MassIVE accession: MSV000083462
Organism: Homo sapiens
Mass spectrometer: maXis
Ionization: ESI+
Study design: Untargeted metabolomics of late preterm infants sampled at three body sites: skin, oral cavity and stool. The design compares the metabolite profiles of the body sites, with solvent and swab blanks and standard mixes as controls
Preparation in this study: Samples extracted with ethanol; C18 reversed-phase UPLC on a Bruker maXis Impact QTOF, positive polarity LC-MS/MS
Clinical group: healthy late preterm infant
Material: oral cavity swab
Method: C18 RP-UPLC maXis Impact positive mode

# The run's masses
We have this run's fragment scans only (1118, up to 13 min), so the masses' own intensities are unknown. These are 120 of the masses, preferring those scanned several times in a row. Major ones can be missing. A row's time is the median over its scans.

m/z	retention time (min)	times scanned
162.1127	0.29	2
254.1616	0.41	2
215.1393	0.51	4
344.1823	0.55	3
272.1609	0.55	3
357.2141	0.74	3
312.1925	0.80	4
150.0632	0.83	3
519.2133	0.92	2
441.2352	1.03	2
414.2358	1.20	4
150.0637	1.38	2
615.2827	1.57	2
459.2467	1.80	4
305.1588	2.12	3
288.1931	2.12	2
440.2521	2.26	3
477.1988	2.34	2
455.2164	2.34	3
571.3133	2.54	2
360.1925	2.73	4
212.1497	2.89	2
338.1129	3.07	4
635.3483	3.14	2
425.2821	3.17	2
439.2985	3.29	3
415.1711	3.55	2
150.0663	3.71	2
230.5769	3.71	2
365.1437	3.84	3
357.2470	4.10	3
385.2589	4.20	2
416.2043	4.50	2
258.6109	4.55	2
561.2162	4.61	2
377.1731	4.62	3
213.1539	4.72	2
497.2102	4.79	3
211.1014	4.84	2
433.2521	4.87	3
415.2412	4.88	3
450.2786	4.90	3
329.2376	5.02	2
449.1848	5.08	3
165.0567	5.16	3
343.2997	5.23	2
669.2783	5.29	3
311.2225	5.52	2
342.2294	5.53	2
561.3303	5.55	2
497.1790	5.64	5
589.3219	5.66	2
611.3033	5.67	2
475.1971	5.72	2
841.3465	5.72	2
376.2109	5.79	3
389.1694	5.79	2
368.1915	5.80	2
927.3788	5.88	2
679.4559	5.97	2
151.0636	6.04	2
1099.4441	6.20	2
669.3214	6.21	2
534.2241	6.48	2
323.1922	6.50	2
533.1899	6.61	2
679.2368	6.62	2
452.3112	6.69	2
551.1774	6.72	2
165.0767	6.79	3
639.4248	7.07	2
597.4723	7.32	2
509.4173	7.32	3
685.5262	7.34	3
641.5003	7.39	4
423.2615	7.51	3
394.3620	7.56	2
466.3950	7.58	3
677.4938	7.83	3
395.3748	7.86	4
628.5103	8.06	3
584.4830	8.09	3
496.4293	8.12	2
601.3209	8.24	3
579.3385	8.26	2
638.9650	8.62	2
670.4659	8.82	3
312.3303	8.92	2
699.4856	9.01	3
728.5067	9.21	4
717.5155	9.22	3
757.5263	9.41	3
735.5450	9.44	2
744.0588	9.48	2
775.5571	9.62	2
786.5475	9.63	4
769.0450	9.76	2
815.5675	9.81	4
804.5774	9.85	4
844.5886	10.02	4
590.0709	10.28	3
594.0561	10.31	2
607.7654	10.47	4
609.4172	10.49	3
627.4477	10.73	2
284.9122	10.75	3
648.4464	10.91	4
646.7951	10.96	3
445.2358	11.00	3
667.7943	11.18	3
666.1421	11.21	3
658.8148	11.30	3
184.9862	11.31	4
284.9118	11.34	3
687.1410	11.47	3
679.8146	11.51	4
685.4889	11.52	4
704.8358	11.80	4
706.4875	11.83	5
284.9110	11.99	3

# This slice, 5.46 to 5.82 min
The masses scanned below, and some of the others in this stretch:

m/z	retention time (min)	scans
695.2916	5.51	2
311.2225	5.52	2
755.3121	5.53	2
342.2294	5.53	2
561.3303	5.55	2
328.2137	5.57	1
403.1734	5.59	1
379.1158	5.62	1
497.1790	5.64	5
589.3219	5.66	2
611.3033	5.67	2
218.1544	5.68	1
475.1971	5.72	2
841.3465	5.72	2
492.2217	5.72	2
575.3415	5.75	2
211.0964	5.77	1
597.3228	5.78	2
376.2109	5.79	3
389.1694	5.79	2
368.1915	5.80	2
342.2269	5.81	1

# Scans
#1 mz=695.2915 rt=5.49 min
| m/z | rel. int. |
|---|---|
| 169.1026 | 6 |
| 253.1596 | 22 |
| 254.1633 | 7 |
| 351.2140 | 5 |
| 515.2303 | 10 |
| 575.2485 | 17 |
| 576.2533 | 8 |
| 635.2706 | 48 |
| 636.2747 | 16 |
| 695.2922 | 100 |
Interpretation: Ion formula probably C32H48NaO15+.
Peak assignments: m/z 695.2922 C32H48NaO15+ precursor; m/z 253.1596 C18H21O+; m/z 169.1026 C13H13+

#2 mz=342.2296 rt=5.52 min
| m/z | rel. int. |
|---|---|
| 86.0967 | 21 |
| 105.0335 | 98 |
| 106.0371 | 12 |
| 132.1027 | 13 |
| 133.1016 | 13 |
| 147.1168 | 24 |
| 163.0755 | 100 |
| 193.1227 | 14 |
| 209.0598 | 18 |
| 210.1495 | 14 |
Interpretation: Ion formula probably C18H32NO5+.
Peak assignments: m/z 210.1495 C12H20NO2+; m/z 193.1227 C12H17O2+; m/z 163.0755 C10H11O2+; m/z 147.1168 C11H15+; m/z 133.1016 C10H13+; m/z 132.1027 C6H14NO2+; m/z 105.0335 C7H5O+; m/z 86.0967 C5H12N+

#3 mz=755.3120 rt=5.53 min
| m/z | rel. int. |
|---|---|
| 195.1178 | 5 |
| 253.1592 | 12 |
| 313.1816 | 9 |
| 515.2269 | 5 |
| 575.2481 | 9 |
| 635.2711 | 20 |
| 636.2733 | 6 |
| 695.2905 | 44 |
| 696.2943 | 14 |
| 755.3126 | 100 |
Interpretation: Ion formula probably C34H52NaO17+.
Peak assignments: m/z 755.3126 C34H52NaO17+ precursor; m/z 575.2481 C28H40NaO11+; m/z 313.1816 C20H25O3+; m/z 253.1592 C18H21O+; m/z 195.1178 C15H15+

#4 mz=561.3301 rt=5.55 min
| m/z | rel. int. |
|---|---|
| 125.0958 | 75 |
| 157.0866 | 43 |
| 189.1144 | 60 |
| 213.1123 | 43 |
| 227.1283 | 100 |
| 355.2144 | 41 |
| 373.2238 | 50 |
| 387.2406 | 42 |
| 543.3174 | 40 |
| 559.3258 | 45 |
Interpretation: Ion formula probably C28H49O11+.
Peak assignments: m/z 543.3174 C28H47O10+ loss of H2O; m/z 387.2406 C20H35O7+; m/z 373.2238 C19H33O7+; m/z 355.2144 C19H31O6+; m/z 227.1283 C12H19O4+; m/z 213.1123 C11H17O4+; m/z 157.0866 C8H13O3+; m/z 125.0958 C8H13O+

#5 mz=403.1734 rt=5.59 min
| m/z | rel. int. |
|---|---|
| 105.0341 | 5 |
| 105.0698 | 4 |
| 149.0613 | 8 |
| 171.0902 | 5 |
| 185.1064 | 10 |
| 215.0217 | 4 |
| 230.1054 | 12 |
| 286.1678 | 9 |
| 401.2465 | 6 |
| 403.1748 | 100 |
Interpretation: Ion formula probably C22H27O7+. This scan alone may not settle the call.

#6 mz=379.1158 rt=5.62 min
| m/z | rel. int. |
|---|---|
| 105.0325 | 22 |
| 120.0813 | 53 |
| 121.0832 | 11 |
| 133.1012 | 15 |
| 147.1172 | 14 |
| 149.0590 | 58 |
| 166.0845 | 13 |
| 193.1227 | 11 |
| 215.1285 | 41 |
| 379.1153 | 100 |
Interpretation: By mass alone: 147.1172 C11H15+, 120.0813 C8H10N+. Ranked ion formulas (unconfirmed): C17H19N2O8+, score 0.30. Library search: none.

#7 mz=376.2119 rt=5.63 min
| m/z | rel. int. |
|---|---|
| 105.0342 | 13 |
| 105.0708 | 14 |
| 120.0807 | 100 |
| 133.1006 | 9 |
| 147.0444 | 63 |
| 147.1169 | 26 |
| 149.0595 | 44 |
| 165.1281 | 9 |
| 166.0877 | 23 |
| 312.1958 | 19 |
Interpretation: Ion C21H30NO5+, likely [M+H]+ of C21H29NO5; structure open. Likely class: Carboxylic acids and derivatives.
Peak assignments: m/z 312.1958 C20H26NO2+ loss of CH2O2 + H2O; m/z 166.0877 C9H12NO2+; m/z 165.1281 C11H17O+; m/z 149.0595 C9H9O2+; m/z 147.1169 C11H15+; m/z 147.0444 C9H7O2+; m/z 133.1006 C10H13+; m/z 120.0807 C8H10N+; m/z 105.0708 C8H9+; m/z 105.0342 C7H5O+

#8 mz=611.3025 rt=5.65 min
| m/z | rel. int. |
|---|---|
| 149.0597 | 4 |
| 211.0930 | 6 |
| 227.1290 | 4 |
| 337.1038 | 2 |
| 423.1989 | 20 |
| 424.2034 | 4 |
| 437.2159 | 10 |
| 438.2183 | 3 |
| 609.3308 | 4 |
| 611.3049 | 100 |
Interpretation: Ion formula probably C29H48NaO12+.
Peak assignments: m/z 611.3049 C29H48NaO12+ precursor; m/z 227.1290 C12H19O4+; m/z 211.0930 C9H16NaO4+; m/z 149.0597 C9H9O2+

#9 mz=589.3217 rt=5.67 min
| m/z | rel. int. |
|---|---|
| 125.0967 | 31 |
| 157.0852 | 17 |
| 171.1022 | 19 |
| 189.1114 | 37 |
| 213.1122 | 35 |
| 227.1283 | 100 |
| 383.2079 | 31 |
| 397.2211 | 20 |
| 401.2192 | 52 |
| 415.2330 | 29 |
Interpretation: Ion formula probably C29H49O12+.
Peak assignments: m/z 415.2330 C21H35O8+; m/z 401.2192 C20H33O8+; m/z 397.2211 C21H33O7+; m/z 383.2079 C20H31O7+; m/z 227.1283 C12H19O4+; m/z 213.1122 C11H17O4+; m/z 189.1114 C9H17O4+; m/z 171.1022 C9H15O3+; m/z 157.0852 C8H13O3+; m/z 125.0967 C8H13O+

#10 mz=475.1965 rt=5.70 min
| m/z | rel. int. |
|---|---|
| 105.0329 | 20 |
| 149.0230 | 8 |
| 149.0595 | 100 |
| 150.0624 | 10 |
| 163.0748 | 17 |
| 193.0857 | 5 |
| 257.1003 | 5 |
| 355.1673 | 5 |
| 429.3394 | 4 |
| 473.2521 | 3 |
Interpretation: Ion C25H31O9+, likely [M+H]+ of C25H30O9; structure open. Likely class: Benzene and substituted derivatives. This ion alone may not settle the call.
Peak assignments: m/z 257.1003 C12H17O6+; m/z 193.0857 C11H13O3+; m/z 163.0748 C10H11O2+; m/z 149.0595 C9H9O2+; m/z 149.0230 C8H5O3+; m/z 105.0329 C7H5O+

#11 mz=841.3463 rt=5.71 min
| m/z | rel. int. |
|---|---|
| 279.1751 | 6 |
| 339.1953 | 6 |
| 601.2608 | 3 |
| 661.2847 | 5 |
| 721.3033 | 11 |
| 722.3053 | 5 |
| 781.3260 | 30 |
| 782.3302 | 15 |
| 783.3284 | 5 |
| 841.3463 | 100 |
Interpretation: Mass differences fit C2H4O2 to 781.3260, C6H12O6 to 661.2847. No formula scored well. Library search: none.

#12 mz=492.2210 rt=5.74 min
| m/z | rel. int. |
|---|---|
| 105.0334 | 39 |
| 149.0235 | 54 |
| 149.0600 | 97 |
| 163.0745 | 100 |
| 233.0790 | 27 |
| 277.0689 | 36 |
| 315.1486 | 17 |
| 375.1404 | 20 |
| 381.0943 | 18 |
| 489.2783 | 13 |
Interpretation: Elutes with scan 10, and the two masses fit one molecule, C25H30O9, as [M+H]+ there and [M+NH4]+ here. So this ion is probably C25H34NO9+.
Peak assignments: m/z 375.1404 C20H23O7+; m/z 277.0689 C14H13O6+; m/z 233.0790 C13H13O4+; m/z 163.0745 C10H11O2+; m/z 149.0600 C9H9O2+; m/z 149.0235 C8H5O3+; m/z 105.0334 C7H5O+

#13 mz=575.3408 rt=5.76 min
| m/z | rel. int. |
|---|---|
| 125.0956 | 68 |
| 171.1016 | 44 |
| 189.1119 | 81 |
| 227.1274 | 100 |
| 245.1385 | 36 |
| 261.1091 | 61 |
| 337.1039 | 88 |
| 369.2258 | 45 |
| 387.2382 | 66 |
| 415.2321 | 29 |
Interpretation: Ion formula probably C29H51O11+.
Peak assignments: m/z 415.2321 C21H35O8+; m/z 387.2382 C20H35O7+; m/z 369.2258 C20H33O6+; m/z 245.1385 C12H21O5+; m/z 227.1274 C12H19O4+; m/z 189.1119 C9H17O4+; m/z 171.1016 C9H15O3+; m/z 125.0956 C8H13O+

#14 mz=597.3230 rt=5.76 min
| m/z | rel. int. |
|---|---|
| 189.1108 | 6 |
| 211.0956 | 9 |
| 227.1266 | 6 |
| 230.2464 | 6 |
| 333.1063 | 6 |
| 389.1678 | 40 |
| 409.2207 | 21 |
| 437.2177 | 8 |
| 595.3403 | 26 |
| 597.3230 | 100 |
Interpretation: Ion formula C29H50NaO11+; adduct and structure open. This scan alone may not settle the call.

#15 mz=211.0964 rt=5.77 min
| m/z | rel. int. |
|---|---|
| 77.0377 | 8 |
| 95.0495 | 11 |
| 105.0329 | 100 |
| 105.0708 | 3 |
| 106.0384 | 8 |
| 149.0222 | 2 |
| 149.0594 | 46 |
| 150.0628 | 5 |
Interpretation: Likely 2-(2-Hydroxyethoxy)ethyl benzoate, O=C(OCCOCCO)c1ccccc1 (C11H14O4, [M+H]+). Likely class: Benzene and substituted derivatives.
Possible structures for C11H14O4 [M+H]+ (probability): 0.75 2-(2-Hydroxyethoxy)ethyl benzoate, O=C(OCCOCCO)c1ccccc1; 0.25 none of these
Peak assignments: m/z 149.0594 C9H9O2+ loss of C2H6O2; m/z 105.0329 C7H5O+ benzoyl; m/z 95.0495 C6H7O+; m/z 77.0377 C6H5+ phenyl

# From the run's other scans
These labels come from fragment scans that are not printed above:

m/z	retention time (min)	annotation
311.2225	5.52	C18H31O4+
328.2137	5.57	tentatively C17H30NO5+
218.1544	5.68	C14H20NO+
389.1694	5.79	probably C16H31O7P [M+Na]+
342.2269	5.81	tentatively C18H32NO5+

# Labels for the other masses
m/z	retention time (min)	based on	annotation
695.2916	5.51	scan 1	tentatively C32H48NaO15+
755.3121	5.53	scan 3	tentatively C34H52NaO17+
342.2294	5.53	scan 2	tentatively C18H32NO5+
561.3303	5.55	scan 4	tentatively C28H49O11+
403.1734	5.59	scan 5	tentatively C22H27O7+
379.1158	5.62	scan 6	unlabelled
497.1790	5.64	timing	probably [M+Na]+ of the molecule that gives 475.1971 (C25H30O9)
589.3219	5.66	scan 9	tentatively C29H49O12+
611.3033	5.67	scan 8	tentatively C29H48NaO12+
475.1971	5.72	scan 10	probably C25H30O9 [M+H]+
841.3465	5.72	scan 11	unlabelled
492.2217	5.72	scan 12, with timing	probably [M+NH4]+ of the molecule that gives 475.1971 (C25H30O9)
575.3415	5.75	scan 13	tentatively C29H51O11+
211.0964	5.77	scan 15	likely 2-(2-Hydroxyethoxy)ethyl benzoate, C11H14O4 [M+H]+, usually a lab contaminant
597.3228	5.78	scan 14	probably C29H50NaO11+
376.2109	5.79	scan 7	probably C21H29NO5 [M+H]+
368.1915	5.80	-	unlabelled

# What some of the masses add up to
- At 5.72 min, 3 masses probably come from one molecule, C25H30O9: 475.1971 [M+H]+, 497.1790 [M+Na]+ and 492.2217 [M+NH4]+.